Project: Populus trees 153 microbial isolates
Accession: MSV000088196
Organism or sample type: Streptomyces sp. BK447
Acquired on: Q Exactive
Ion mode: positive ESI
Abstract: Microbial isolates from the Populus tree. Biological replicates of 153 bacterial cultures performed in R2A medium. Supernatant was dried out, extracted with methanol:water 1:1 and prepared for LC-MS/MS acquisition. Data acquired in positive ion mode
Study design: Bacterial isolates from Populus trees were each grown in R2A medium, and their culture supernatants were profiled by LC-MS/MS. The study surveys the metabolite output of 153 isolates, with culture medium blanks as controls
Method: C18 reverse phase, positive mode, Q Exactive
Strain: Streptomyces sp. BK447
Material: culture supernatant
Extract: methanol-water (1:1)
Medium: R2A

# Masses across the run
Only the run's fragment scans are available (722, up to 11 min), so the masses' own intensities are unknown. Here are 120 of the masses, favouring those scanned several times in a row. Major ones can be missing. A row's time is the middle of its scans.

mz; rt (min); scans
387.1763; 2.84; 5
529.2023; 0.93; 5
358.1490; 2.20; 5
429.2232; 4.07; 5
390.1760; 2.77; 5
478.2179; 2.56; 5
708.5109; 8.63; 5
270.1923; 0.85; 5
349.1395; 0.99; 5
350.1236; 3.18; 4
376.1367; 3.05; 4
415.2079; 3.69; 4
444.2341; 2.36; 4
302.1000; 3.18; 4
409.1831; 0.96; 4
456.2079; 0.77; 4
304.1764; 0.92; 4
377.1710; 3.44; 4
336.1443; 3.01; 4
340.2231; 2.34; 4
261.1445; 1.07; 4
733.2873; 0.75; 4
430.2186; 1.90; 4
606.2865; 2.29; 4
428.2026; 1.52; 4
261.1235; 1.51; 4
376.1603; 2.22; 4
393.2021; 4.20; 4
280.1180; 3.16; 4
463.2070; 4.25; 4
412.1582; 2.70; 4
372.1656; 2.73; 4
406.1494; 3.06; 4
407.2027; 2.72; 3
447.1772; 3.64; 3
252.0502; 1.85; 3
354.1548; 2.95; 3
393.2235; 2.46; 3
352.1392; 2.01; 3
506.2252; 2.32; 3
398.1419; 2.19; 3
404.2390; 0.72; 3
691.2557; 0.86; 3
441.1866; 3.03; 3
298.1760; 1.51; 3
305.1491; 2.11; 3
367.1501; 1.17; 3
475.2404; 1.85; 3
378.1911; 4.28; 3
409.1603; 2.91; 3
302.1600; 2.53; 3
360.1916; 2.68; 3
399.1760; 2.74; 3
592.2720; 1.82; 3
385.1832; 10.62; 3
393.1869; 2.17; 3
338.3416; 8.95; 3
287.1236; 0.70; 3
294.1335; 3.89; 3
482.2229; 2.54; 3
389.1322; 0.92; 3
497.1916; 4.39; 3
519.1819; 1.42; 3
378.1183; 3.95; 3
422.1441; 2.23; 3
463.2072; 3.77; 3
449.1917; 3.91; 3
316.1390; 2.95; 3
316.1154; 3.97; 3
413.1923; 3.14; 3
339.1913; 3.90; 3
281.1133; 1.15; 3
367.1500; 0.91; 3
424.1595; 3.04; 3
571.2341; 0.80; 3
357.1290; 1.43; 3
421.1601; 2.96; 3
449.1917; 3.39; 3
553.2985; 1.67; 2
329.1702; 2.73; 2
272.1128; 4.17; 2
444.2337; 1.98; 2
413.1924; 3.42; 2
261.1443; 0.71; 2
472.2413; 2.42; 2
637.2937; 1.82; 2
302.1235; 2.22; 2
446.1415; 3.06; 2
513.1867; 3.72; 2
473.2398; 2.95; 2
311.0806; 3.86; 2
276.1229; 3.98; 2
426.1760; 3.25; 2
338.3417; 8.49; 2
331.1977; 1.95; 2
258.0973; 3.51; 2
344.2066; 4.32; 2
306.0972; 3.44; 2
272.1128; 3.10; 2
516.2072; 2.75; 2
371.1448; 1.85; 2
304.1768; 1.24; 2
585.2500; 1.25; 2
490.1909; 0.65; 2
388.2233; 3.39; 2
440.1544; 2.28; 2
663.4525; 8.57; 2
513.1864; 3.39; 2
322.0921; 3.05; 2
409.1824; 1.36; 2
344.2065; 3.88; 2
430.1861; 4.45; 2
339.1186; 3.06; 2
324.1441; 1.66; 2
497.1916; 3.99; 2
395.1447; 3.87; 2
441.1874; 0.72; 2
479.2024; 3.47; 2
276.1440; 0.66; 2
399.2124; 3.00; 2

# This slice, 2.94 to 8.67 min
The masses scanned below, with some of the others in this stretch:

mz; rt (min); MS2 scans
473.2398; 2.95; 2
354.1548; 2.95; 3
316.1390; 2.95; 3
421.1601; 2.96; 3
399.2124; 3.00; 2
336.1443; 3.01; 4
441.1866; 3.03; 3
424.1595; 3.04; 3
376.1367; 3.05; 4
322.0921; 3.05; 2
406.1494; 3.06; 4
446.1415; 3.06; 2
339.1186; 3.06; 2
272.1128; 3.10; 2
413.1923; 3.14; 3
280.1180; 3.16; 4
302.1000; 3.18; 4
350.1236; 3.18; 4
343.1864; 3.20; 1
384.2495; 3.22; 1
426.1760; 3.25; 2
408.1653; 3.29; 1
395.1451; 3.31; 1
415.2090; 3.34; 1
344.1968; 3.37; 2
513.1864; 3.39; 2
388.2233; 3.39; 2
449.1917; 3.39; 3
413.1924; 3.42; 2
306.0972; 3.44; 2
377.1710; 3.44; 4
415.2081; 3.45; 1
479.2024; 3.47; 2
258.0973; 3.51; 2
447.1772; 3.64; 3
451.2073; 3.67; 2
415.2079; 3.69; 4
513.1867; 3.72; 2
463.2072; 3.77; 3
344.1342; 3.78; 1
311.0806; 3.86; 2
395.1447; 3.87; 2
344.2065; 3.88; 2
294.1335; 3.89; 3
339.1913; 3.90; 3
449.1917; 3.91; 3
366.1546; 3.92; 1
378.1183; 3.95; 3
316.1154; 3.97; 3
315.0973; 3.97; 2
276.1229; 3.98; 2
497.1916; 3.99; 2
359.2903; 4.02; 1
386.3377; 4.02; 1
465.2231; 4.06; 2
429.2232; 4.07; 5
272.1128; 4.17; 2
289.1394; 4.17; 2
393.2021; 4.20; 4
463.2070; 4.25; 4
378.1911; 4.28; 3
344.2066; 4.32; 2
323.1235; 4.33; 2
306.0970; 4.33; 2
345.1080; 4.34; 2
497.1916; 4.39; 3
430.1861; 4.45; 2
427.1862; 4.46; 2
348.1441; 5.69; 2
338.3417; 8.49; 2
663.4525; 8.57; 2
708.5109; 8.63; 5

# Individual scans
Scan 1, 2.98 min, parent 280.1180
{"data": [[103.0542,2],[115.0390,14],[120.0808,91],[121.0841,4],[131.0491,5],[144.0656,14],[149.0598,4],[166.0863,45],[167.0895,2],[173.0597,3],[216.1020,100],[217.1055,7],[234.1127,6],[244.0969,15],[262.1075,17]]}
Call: Likely formula C14H17NO5 ([M+H]+, ion C14H18NO5+). (p = 1.00).
Peaks: 262.1075: C14H16NO4+ loss of H2O | 244.0969: C14H14NO3+ loss of 2 H2O | 234.1127: C13H16NO3+ loss of CH2O2 | 216.1020: C13H14NO2+ loss of CH2O2 + H2O | 166.0863: C9H12NO2+ | 144.0656: C6H10NO3+ | 131.0491: C9H7O+ | 115.0390: C5H7O3+
Possible structures for C14H17NO5 [M+H]+ (probability): 5-[[(1S)-1-carboxy-2-phenylethyl]amino]-5-oxopentanoic acid, O=C(O)CCCC(=O)NC(Cc1ccccc1)C(=O)O, p=0.14 | CC(CC(=O)NC(Cc1ccccc1)C(=O)O)C(=O)O (in silico), p=0.04 | CC(CC(=O)O)C(=O)NC(Cc1ccccc1)C(=O)O (in silico), p=0.04 | not listed, p=0.78

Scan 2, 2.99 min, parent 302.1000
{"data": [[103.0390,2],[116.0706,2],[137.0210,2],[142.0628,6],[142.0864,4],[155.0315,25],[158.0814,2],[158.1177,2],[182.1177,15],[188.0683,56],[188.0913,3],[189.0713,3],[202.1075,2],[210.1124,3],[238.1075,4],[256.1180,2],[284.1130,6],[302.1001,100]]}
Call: Appears at about the same time as scan 1, and the two masses fit one molecule, C14H17NO5, as [M+H]+ there and [M+Na]+ here. Tentatively 5-[[(1S)-1-carboxy-2-phenylethyl]amino]-5-oxopentanoic acid, O=C(O)CCCC(=O)NC(Cc1ccccc1)C(=O)O or a related isomer (C14H17NO5, [M+Na]+). (p = 0.50).
Peaks: 302.1001: precursor | 238.1075: C12H16NO4+ loss of C2HNaO | 210.1124: C11H16NO3+ loss of C3HNaO2 | 188.0913: C8H14NO4+ | 188.0683: C9H11NNaO2+ | 182.1177: C10H16NO2+ | 155.0315: C5H8NaO4+ | 142.0864: C7H12NO2+ | 142.0628: C8H9NNa+

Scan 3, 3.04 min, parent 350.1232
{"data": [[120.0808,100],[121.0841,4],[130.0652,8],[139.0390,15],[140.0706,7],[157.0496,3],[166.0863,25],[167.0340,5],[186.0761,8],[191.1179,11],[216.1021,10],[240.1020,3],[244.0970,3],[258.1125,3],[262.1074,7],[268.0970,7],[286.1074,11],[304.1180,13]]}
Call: Likely formula C17H19NO7 ([M+H]+, ion C17H20NO7+). (p = 0.96).
Peaks: 304.1180: C16H18NO5+ loss of CH2O2 | 286.1074: C16H16NO4+ loss of CH2O2 + H2O | 268.0970: C16H14NO3+ | 262.1074: C14H16NO4+ loss of C3H4O3 | 216.1021: C13H14NO2+ | 186.0761: C8H12NO4+ | 167.0340: C8H7O4+ | 166.0863: C9H12NO2+ | 140.0706: C7H10NO2+ | 139.0390: C7H7O3+ | 130.0652: C9H8N+

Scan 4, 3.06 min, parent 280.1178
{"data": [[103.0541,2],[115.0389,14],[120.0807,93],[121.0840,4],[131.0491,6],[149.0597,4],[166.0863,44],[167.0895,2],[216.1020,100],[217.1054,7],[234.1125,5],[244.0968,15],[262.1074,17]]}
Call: Comes out with scan 2, and the two masses fit one molecule, C14H17NO5, as [M+Na]+ there and [M+H]+ here. The ion is then C14H18NO5+.
Peaks: 262.1074: C14H16NO4+ loss of H2O | 244.0968: C14H14NO3+ loss of 2 H2O | 234.1125: C13H16NO3+ loss of CH2O2 | 216.1020: C13H14NO2+ loss of CH2O2 + H2O | 166.0863: C9H12NO2+ | 131.0491: C9H7O+ | 115.0389: C5H7O3+

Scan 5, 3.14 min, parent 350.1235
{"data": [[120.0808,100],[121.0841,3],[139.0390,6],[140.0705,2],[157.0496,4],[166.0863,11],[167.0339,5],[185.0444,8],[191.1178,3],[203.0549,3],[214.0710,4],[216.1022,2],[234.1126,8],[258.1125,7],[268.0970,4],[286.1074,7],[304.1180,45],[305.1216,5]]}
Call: Likely formula C17H19NO7 ([M+H]+, ion C17H20NO7+). (p = 0.97).
Peaks: 304.1180: C16H18NO5+ loss of CH2O2 | 286.1074: C16H16NO4+ loss of CH2O2 + H2O | 268.0970: C16H14NO3+ | 258.1125: C15H16NO3+ loss of C2H4O4 | 234.1126: C13H16NO3+ | 185.0444: C8H9O5+ | 167.0339: C8H7O4+ | 166.0863: C9H12NO2+ | 139.0390: C7H7O3+

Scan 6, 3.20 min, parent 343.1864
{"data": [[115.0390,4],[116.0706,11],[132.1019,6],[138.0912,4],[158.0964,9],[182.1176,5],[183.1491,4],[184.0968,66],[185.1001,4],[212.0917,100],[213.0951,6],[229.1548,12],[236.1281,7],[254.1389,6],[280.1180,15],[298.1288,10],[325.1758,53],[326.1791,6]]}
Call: Likely formula C16H26N2O6 ([M+H]+, ion C16H27N2O6+). (p = 0.97).
Peaks: 325.1758: C16H25N2O5+ loss of H2O | 298.1288: C14H20NO6+ loss of C2H7N | 280.1180: C14H18NO5+ | 254.1389: C13H20NO4+ loss of C3H7NO2 | 236.1281: C13H18NO3+ | 229.1548: C11H21N2O3+ | 212.0917: C10H14NO4+ | 184.0968: C9H14NO3+ | 182.1176: C10H16NO2+ | 158.0964: C11H12N+ | 132.1019: C6H14NO2+ | 116.0706: C5H10NO2+
Possible structures for C16H26N2O6 [M+H]+ (probability): CCC(C)C(NC(=O)C1CCCN1C(=O)CCCC(=O)O)C(=O)O (in silico), p=0.07 | CC(C)CC(NC(=O)C1CCCN1C(=O)CCCC(=O)O)C(=O)O (in silico), p=0.05 | not listed, p=0.88

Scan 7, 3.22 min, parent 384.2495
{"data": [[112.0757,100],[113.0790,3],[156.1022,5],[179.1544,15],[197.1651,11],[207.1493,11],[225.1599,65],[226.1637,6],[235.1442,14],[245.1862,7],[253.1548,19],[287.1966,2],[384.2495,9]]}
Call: Likely formula C19H33N3O5 ([M+H]+, ion C19H34N3O5+). (p = 0.99).
Peaks: 384.2495: precursor | 253.1548: C13H21N2O3+ | 245.1862: C12H25N2O3+ | 235.1442: C13H19N2O2+ | 225.1599: C12H21N2O2+ | 207.1493: C12H19N2O+ | 197.1651: C11H21N2O+ | 179.1544: C11H19N2+ | 156.1022: C8H14NO2+ | 112.0757: C6H10NO+

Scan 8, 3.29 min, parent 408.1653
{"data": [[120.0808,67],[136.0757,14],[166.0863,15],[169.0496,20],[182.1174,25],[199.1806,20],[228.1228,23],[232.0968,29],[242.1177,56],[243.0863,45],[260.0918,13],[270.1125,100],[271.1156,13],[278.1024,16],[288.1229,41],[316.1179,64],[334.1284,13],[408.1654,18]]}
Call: Composition C20H26NO8+; not identified further. (p = 0.96). Likely class: Carboxylic acids and derivatives.
Peaks: 408.1654: precursor | 334.1284: C17H20NO6+ loss of C3H6O2 | 316.1179: C17H18NO5+ loss of C3H8O3 | 288.1229: C16H18NO4+ | 278.1024: C14H16NO5+ | 270.1125: C16H16NO3+ | 260.0918: C14H14NO4+ | 243.0863: C11H15O6+ | 242.1177: C15H16NO2+ | 232.0968: C13H14NO3+ | 228.1228: C11H18NO4+ | 182.1174: C10H16NO2+ | 169.0496: C8H9O4+ | 166.0863: C9H12NO2+ | 136.0757: C8H10NO+

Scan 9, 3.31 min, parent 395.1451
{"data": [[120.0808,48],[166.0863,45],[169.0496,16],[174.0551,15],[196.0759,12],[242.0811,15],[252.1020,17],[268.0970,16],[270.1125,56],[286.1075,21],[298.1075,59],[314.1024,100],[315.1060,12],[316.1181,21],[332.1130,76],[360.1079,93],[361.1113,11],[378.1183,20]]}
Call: Likely formula C18H19NO8 ([M+NH4]+, ion C18H23N2O8+). (p = 0.99).
Peaks: 378.1183: C18H20NO8+ loss of NH3 | 360.1079: C18H18NO7+ loss of H2O + NH3 | 332.1130: C17H18NO6+ loss of CH5NO2 | 316.1181: C17H18NO5+ loss of CH5NO3 | 314.1024: C17H16NO5+ | 298.1075: C17H16NO4+ | 286.1075: C16H16NO4+ | 270.1125: C16H16NO3+ | 268.0970: C16H14NO3+ | 252.1020: C16H14NO2+ | 242.0811: C14H12NO3+ | 196.0759: C13H10NO+ | 174.0551: C10H8NO2+ | 169.0496: C8H9O4+ | 166.0863: C9H12NO2+

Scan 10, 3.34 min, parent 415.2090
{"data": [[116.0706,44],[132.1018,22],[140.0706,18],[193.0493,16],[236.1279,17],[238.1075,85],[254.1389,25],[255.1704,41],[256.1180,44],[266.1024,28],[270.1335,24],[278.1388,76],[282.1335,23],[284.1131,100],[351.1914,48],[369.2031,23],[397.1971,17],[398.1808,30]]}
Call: Likely formula C19H30N2O8 ([M+H]+, ion C19H31N2O8+). (p = 0.85).
Peaks: 398.1808: C19H28NO8+ loss of NH3 | 397.1971: C19H29N2O7+ loss of H2O | 369.2031: C18H29N2O6+ loss of CH2O2 | 351.1914: C18H27N2O5+ loss of CH2O2 + H2O | 284.1131: C13H18NO6+ | 282.1335: C14H20NO5+ | 278.1388: C15H20NO4+ | 270.1335: C13H20NO5+ | 266.1024: C13H16NO5+ | 256.1180: C12H18NO5+ | 255.1704: C13H23N2O3+ | 254.1389: C13H20NO4+ | 238.1075: C12H16NO4+ | 236.1279: C13H18NO3+ | 193.0493: C10H9O4+ | 140.0706: C7H10NO2+ | 132.1018: C6H14NO2+ | 116.0706: C5H10NO2+

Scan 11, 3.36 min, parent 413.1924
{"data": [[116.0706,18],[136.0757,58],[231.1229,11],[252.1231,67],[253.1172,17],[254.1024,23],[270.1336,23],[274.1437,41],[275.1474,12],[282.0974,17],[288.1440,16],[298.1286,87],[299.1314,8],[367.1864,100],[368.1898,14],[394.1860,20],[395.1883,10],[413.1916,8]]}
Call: Likely formula C19H28N2O8 ([M+H]+, ion C19H29N2O8+). (p = 0.86).
Peaks: 413.1916: precursor | 367.1864: C18H27N2O6+ loss of CH2O2 | 298.1286: C14H20NO6+ | 288.1440: C13H22NO6+ | 282.0974: C13H16NO6+ | 274.1437: C16H20NO3+ | 270.1336: C13H20NO5+ | 254.1024: C12H16NO5+ | 252.1231: C13H18NO4+ | 231.1229: C11H19O5+ | 136.0757: C8H10NO+ | 116.0706: C5H10NO2+

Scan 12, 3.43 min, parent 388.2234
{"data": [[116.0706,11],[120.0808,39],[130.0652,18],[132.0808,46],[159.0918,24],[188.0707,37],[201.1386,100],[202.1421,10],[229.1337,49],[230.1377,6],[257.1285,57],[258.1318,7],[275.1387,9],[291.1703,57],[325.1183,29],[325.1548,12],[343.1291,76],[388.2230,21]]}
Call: Likely formula C21H29N3O4 ([M+H]+, ion C21H30N3O4+). (p = 0.82).
Peaks: 388.2230: precursor | 325.1548: C19H21N2O3+ | 291.1703: C16H23N2O3+ loss of C5H7NO | 275.1387: C15H19N2O3+ | 257.1285: C15H17N2O2+ | 229.1337: C14H17N2O+ | 201.1386: C13H17N2+ | 188.0707: C11H10NO2+ | 159.0918: C10H11N2+ | 132.0808: C9H10N+ | 130.0652: C9H8N+ | 116.0706: C5H10NO2+

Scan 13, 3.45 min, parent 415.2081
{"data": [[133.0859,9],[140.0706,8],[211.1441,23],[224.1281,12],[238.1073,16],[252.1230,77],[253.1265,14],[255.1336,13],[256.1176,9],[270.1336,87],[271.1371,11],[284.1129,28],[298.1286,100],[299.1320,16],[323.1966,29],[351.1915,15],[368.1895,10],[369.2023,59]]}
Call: Likely formula C19H30N2O8 ([M+H]+, ion C19H31N2O8+). (p = 0.86).
Peaks: 369.2023: C18H29N2O6+ loss of CH2O2 | 351.1915: C18H27N2O5+ loss of CH2O2 + H2O | 323.1966: C17H27N2O4+ loss of C2H4O4 | 298.1286: C14H20NO6+ | 284.1129: C13H18NO6+ | 270.1336: C13H20NO5+ | 256.1176: C12H18NO5+ | 255.1336: C12H19N2O4+ | 252.1230: C13H18NO4+ | 238.1073: C12H16NO4+ | 224.1281: C12H18NO3+ | 211.1441: C11H19N2O2+ | 140.0706: C7H10NO2+ | 133.0859: C6H13O3+

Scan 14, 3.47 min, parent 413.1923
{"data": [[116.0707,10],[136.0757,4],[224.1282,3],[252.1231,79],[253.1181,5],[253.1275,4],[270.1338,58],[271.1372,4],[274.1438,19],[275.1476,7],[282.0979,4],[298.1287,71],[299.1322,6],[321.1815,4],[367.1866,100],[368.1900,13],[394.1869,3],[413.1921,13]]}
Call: Likely formula C19H28N2O8 ([M+H]+, ion C19H29N2O8+). (p = 0.89).
Peaks: 413.1921: precursor | 367.1866: C18H27N2O6+ loss of CH2O2 | 298.1287: C14H20NO6+ | 274.1438: C16H20NO3+ | 270.1338: C13H20NO5+ | 253.1181: C12H17N2O4+ | 252.1231: C13H18NO4+ | 136.0757: C8H10NO+ | 116.0707: C5H10NO2+

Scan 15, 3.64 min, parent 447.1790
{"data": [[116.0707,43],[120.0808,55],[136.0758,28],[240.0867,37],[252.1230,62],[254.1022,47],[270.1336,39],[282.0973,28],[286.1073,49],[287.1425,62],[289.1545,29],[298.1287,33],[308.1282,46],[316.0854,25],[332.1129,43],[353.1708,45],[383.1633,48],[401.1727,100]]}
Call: Losses from the precursor: CH2O2 to 401.1727, CH2O2 + H2O to 383.1633. By mass alone: 136.0758 C8H10NO+, 116.0707 C5H10NO2+. Often a marker: 136.0758 (tyrosine immonium); isomers are possible.

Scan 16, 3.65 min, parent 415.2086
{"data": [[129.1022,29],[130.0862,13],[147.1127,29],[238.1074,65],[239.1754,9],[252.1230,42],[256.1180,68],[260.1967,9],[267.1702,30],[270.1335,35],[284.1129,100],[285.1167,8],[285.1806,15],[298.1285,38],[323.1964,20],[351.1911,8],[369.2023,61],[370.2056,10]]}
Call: Likely formula C19H30N2O8 ([M+H]+, ion C19H31N2O8+). (p = 0.85).
Peaks: 369.2023: C18H29N2O6+ loss of CH2O2 | 351.1911: C18H27N2O5+ loss of CH2O2 + H2O | 323.1964: C17H27N2O4+ loss of C2H4O4 | 298.1285: C14H20NO6+ | 285.1806: C14H25N2O4+ | 284.1129: C13H18NO6+ | 270.1335: C13H20NO5+ | 267.1702: C14H23N2O3+ | 256.1180: C12H18NO5+ | 252.1230: C13H18NO4+ | 239.1754: C13H23N2O2+ | 238.1074: C12H16NO4+ | 147.1127: C6H15N2O2+ | 130.0862: C6H12NO2+ | 129.1022: C6H13N2O+

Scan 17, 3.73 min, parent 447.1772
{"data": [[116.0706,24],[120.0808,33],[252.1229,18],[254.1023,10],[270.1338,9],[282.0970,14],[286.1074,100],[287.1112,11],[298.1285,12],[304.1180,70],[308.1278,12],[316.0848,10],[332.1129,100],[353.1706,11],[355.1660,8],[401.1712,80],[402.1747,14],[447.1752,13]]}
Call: Best ion formula, uncertain: C22H27N2O8+. A better scan would help confirm this. (p = 0.56).
Peaks: 447.1752: precursor | 401.1712: C21H25N2O6+ loss of CH2O2 | 355.1660: C20H23N2O4+ loss of C2H4O4 | 332.1129: C17H18NO6+ | 308.1278: C19H18NO3+ | 304.1180: C16H18NO5+ | 298.1285: C14H20NO6+ | 286.1074: C16H16NO4+ | 282.0970: C13H16NO6+ | 270.1338: C13H20NO5+ | 254.1023: C12H16NO5+ | 252.1229: C13H18NO4+ | 116.0706: C5H10NO2+

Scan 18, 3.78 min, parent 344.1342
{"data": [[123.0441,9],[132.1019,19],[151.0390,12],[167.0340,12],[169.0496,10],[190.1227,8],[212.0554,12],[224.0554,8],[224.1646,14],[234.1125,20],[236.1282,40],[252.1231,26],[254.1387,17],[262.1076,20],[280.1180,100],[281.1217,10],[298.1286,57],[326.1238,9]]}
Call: Composition C15H22NO8+; not identified further. (p = 1.00). Likely class: Carboxylic acids and derivatives.
Peaks: 326.1238: C15H20NO7+ loss of H2O | 298.1286: C14H20NO6+ loss of CH2O2 | 280.1180: C14H18NO5+ loss of CH2O2 + H2O | 262.1076: C14H16NO4+ | 254.1387: C13H20NO4+ loss of C2H2O4 | 252.1231: C13H18NO4+ loss of C2H4O4 | 236.1282: C13H18NO3+ | 234.1125: C13H16NO3+ | 224.0554: C10H10NO5+ | 212.0554: C9H10NO5+ | 190.1227: C12H16NO+ | 169.0496: C8H9O4+ | 167.0340: C8H7O4+ | 151.0390: C8H7O3+ | 132.1019: C6H14NO2+ | 123.0441: C7H7O2+

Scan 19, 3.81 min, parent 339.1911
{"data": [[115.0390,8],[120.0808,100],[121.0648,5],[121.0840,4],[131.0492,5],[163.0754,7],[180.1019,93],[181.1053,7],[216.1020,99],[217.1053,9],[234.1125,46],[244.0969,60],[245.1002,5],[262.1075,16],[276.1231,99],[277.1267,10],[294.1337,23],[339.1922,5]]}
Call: Best ion formula, uncertain: C17H27N2O5+. (p = 0.61).
Peaks: 339.1922: precursor | 294.1337: C15H20NO5+ loss of C2H7N | 276.1231: C15H18NO4+ | 262.1075: C14H16NO4+ | 244.0969: C14H14NO3+ | 234.1125: C13H16NO3+ | 180.1019: C10H14NO2+ | 163.0754: C10H11O2+ | 131.0492: C9H7O+ | 121.0648: C8H9O+ | 115.0390: C5H7O3+

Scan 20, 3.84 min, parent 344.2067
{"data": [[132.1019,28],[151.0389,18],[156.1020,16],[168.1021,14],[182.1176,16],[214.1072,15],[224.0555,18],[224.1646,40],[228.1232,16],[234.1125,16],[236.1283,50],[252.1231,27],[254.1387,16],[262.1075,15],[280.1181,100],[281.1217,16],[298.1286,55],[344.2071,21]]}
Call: Composition C17H30NO6+; not identified further. A better scan would help confirm this. Some main peaks are unassigned, so the spectrum may be mixed.

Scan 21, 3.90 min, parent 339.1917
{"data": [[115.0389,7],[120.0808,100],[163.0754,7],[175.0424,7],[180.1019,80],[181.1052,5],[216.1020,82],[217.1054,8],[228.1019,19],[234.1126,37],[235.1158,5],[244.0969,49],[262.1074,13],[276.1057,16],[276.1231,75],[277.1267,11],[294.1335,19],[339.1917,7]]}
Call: Best ion formula, uncertain: C17H27N2O5+. (p = 0.61).
Peaks: 339.1917: precursor | 294.1335: C15H20NO5+ loss of C2H7N | 276.1231: C15H18NO4+ | 262.1074: C14H16NO4+ | 244.0969: C14H14NO3+ | 234.1126: C13H16NO3+ | 228.1019: C14H14NO2+ | 180.1019: C10H14NO2+ | 163.0754: C10H11O2+ | 115.0389: C5H7O3+

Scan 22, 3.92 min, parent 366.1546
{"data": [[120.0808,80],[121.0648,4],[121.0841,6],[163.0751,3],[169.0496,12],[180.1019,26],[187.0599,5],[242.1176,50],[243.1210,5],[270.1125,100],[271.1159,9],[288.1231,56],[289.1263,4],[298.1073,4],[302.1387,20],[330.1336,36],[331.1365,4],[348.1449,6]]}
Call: Likely formula C18H23NO7 ([M+H]+, ion C18H24NO7+). (p = 0.99). Likely class: Carboxylic acids and derivatives.
Peaks: 348.1449: C18H22NO6+ loss of H2O | 330.1336: C18H20NO5+ loss of 2 H2O | 302.1387: C17H20NO4+ loss of CH2O2 + H2O | 288.1231: C16H18NO4+ loss of C2H6O3 | 270.1125: C16H16NO3+ | 242.1176: C15H16NO2+ | 187.0599: C8H11O5+ | 180.1019: C10H14NO2+ | 169.0496: C8H9O4+ | 121.0648: C8H9O+

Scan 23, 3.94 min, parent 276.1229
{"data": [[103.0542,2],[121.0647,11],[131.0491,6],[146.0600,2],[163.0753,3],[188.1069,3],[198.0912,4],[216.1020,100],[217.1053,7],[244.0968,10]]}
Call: Composition C15H18NO4+; not identified further. (p = 1.00).
Peaks: 244.0968: C14H14NO3+ loss of CH4O | 216.1020: C13H14NO2+ loss of C2H4O2 | 198.0912: C13H12NO+ loss of C2H6O3 | 131.0491: C9H7O+ | 121.0647: C8H9O+

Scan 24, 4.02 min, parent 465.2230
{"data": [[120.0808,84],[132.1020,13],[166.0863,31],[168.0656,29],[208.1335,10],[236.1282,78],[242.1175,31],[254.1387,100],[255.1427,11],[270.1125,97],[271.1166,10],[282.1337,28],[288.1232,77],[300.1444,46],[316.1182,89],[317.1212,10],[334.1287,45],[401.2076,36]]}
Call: Likely formula C23H32N2O8 ([M+H]+, ion C23H33N2O8+). (p = 0.99).
Peaks: 401.2076: C22H29N2O5+ loss of CH2O2 + H2O | 334.1287: C17H20NO6+ | 316.1182: C17H18NO5+ | 300.1444: C14H22NO6+ | 288.1232: C16H18NO4+ | 282.1337: C14H20NO5+ | 270.1125: C16H16NO3+ | 254.1387: C13H20NO4+ | 242.1175: C15H16NO2+ | 236.1282: C13H18NO3+ | 208.1335: C12H18NO2+ | 168.0656: C8H10NO3+ | 166.0863: C9H12NO2+ | 132.1020: C6H14NO2+

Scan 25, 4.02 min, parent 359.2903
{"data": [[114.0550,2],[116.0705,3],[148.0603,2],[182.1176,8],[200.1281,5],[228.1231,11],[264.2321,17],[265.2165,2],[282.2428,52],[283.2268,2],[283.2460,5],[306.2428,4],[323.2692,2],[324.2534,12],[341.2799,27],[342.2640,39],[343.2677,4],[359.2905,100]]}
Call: Likely formula C19H38N2O4 ([M+H]+, ion C19H39N2O4+). (p = 0.85).
Peaks: 359.2905: precursor | 342.2640: C19H36NO4+ loss of NH3 | 341.2799: C19H37N2O3+ loss of H2O | 324.2534: C19H34NO3+ loss of H2O + NH3 | 323.2692: C19H35N2O2+ loss of 2 H2O | 306.2428: C19H32NO2+ loss of 2 H2O + NH3 | 283.2268: C17H31O3+ loss of C2H8N2O | 282.2428: C17H32NO2+ loss of C2H7NO2 | 265.2165: C17H29O2+ | 264.2321: C17H30NO+ | 200.1281: C10H18NO3+ | 182.1176: C10H16NO2+ | 116.0705: C5H10NO2+ | 114.0550: C5H8NO2+

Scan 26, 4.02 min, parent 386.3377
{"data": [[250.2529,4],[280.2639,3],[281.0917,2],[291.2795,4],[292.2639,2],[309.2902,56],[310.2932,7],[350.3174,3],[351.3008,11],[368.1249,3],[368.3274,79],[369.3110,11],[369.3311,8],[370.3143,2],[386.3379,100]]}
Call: Likely formula C21H43N3O3 ([M+H]+, ion C21H44N3O3+). (p = 0.74). Likely class: Carboxylic acids and derivatives.
Peaks: 386.3379: precursor | 369.3110: C21H41N2O3+ loss of NH3 | 368.3274: C21H42N3O2+ loss of H2O | 351.3008: C21H39N2O2+ loss of H2O + NH3 | 309.2902: C19H37N2O+ loss of C2H7NO2 | 291.2795: C19H35N2+ | 250.2529: C17H32N+

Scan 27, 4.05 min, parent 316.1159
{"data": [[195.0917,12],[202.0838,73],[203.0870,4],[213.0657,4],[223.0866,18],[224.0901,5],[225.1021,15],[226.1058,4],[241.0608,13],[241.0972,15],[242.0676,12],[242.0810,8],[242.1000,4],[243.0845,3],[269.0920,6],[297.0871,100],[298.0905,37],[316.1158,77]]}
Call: Composition C15H19NNaO5+; not identified further. This ion alone may not settle the call. Some main peaks are unassigned, so the spectrum may be mixed.

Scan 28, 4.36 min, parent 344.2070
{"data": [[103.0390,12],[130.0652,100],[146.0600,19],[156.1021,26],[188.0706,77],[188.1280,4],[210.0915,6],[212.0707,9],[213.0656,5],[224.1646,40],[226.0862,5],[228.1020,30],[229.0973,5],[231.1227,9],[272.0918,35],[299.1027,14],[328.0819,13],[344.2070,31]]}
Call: Composition C17H30NO6+; not identified further. A better scan would help confirm this. (p = 0.96).
Peaks: 344.2070: precursor | 231.1227: C11H19O5+ | 228.1020: C14H14NO2+ | 224.1646: C13H22NO2+ | 188.1280: C9H18NO3+ | 188.0706: C11H10NO2+ | 156.1021: C8H14NO2+ | 146.0600: C9H8NO+ | 130.0652: C9H8N+ | 103.0390: C4H7O3+

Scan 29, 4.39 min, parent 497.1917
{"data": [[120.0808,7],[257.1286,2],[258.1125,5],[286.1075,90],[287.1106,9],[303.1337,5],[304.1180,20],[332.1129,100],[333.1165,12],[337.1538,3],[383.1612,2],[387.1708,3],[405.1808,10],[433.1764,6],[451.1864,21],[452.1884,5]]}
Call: Likely formula C26H28N2O8 ([M+H]+, ion C26H29N2O8+). (p = 0.80).
Peaks: 451.1864: C25H27N2O6+ loss of CH2O2 | 433.1764: C25H25N2O5+ loss of CH2O2 + H2O | 405.1808: C24H25N2O4+ loss of C2H4O4 | 332.1129: C17H18NO6+ | 304.1180: C16H18NO5+ | 303.1337: C16H19N2O4+ | 286.1075: C16H16NO4+ | 258.1125: C15H16NO3+

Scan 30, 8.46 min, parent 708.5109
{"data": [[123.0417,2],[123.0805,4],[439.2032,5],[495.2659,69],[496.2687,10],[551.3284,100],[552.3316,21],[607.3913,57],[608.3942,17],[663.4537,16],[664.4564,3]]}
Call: Losses from the precursor: C2H7N to 663.4537. Formula candidates: C46H66N3O3+ 0.19.

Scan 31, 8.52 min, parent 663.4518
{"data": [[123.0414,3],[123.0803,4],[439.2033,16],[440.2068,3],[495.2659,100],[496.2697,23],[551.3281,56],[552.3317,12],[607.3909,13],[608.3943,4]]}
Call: Likely Tris(2,4-di-tert-butylphenyl)phosphate, CC(C)(C)c1ccc(OP(=O)(Oc2ccc(C(C)(C)C)cc2C(C)(C)C)Oc2ccc(C(C)(C)C)cc2C(C)(C)C)c(C(C)(C)C)c1 (C42H63O4P, [M+H]+). (p = 0.83).
Peaks: 607.3909: C38H56O4P+ loss of C4H8 | 551.3281: C34H48O4P+ | 495.2659: C30H40O4P+ | 439.2033: C26H32O4P+
Possible structures for C42H63O4P [M+H]+ (probability): Tris(2,4-di-tert-butylphenyl)phosphate, CC(C)(C)c1ccc(OP(=O)(Oc2ccc(C(C)(C)C)cc2C(C)(C)C)Oc2ccc(C(C)(C)C)cc2C(C)(C)C)c(C(C)(C)C)c1, p=0.83 | not listed, p=0.17

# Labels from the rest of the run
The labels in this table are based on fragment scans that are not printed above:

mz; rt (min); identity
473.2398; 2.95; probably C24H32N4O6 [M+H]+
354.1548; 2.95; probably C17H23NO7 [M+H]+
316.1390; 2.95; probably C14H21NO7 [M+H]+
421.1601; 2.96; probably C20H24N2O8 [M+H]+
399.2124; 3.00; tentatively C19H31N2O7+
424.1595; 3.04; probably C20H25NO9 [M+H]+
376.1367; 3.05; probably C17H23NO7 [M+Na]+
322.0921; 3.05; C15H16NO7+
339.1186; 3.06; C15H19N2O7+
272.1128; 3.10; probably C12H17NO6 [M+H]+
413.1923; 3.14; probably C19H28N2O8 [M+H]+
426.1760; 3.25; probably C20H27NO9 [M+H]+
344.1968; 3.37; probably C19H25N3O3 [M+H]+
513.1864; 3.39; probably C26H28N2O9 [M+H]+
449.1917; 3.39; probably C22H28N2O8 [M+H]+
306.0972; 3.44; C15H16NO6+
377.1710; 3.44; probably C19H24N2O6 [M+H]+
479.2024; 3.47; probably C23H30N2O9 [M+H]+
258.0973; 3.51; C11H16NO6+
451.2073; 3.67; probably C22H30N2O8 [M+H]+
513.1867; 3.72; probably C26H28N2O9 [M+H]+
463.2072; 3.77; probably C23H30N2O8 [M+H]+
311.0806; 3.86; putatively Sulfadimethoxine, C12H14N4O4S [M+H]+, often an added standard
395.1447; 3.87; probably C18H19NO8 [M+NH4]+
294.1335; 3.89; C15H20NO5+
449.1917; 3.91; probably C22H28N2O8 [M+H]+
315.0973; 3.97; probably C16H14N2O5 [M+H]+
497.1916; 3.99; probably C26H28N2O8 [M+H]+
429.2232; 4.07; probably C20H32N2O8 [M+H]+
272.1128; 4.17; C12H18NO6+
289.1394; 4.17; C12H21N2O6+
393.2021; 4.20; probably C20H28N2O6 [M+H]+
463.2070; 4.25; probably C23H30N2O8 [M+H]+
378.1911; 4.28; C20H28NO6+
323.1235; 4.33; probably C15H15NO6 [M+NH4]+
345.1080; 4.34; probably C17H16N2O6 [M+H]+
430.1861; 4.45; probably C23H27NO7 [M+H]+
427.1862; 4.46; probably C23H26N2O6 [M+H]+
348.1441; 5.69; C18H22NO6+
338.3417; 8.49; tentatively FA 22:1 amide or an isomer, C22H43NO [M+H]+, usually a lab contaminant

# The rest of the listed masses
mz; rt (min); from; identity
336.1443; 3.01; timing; probably [M+H-H2O]+ of the molecule that gives 354.1548 (C17H23NO7)
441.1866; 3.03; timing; probably [M+NH4]+ of the molecule that gives 424.1595 (C20H25NO9)
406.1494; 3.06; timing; probably [M+H-H2O]+ of the molecule that gives 424.1595 (C20H25NO9)
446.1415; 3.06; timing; probably [M+Na]+ of the molecule that gives 424.1595 (C20H25NO9)
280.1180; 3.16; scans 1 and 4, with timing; probably [M+H]+ of the molecule that gives 302.1000 (C14H17NO5)
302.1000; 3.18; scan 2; tentatively 5-[[(1S)-1-carboxy-2-phenylethyl]amino]-5-oxopentanoic acid or an isomer, C14H17NO5 [M+Na]+
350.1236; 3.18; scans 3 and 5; probably C17H19NO7 [M+H]+
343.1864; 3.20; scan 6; probably C16H26N2O6 [M+H]+
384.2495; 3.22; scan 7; probably C19H33N3O5 [M+H]+
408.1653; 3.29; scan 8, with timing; probably [M+H-H2O]+ of the molecule that gives 426.1760 (C20H27NO9)
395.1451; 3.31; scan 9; probably C18H19NO8 [M+NH4]+
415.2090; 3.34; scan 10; probably C19H30N2O8 [M+H]+
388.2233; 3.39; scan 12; probably C21H29N3O4 [M+H]+
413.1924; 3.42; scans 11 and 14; probably C19H28N2O8 [M+H]+
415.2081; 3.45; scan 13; probably C19H30N2O8 [M+H]+
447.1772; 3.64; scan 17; tentatively C22H27N2O8+
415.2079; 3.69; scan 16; probably C19H30N2O8 [M+H]+
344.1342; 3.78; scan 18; C15H22NO8+
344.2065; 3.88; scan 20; probably C17H30NO6+ (the spectrum may be mixed)
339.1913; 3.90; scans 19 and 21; tentatively C17H27N2O5+
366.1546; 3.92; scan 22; probably C18H23NO7 [M+H]+
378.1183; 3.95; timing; probably [M+H]+ of the molecule that gives 395.1447 (C18H19NO8)
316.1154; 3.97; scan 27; probably C15H19NNaO5+ (the spectrum may be mixed)
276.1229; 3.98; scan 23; C15H18NO4+
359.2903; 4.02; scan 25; probably C19H38N2O4 [M+H]+
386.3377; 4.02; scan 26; probably C21H43N3O3 [M+H]+
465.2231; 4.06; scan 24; probably C23H32N2O8 [M+H]+
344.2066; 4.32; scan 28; probably C17H30NO6+
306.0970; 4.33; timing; probably [M+H]+ of the molecule that gives 323.1235 (C15H15NO6)
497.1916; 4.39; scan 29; probably C26H28N2O8 [M+H]+
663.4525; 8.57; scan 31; likely Tris(2,4-di-tert-butylphenyl)phosphate, C42H63O4P [M+H]+, usually a lab contaminant
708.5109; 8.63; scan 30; unknown

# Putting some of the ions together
- At 2.95 min, 2 masses probably come from one molecule, C17H23NO7: 354.1548 [M+H]+ and 336.1443 [M+H-H2O]+.
- At 3.04 min, 4 masses probably come from one molecule, C20H25NO9: 424.1595 [M+H]+, 446.1415 [M+Na]+, 441.1866 [M+NH4]+ and 406.1494 [M+H-H2O]+.
- At 3.18 min, 2 masses probably come from one molecule, tentatively 5-[[(1S)-1-carboxy-2-phenylethyl]amino]-5-oxopentanoic acid or an isomer (C14H17NO5): 302.1000 [M+Na]+ and 280.1180 [M+H]+.
- At 3.25 min, 2 masses probably come from one molecule, C20H27NO9: 426.1760 [M+H]+ and 408.1653 [M+H-H2O]+.
- At 3.87 min, 2 masses probably come from one molecule, C18H19NO8: 395.1447 [M+NH4]+ and 378.1183 [M+H]+.
- At 4.33 min, 2 masses probably come from one molecule, C15H15NO6: 323.1235 [M+NH4]+ and 306.0970 [M+H]+.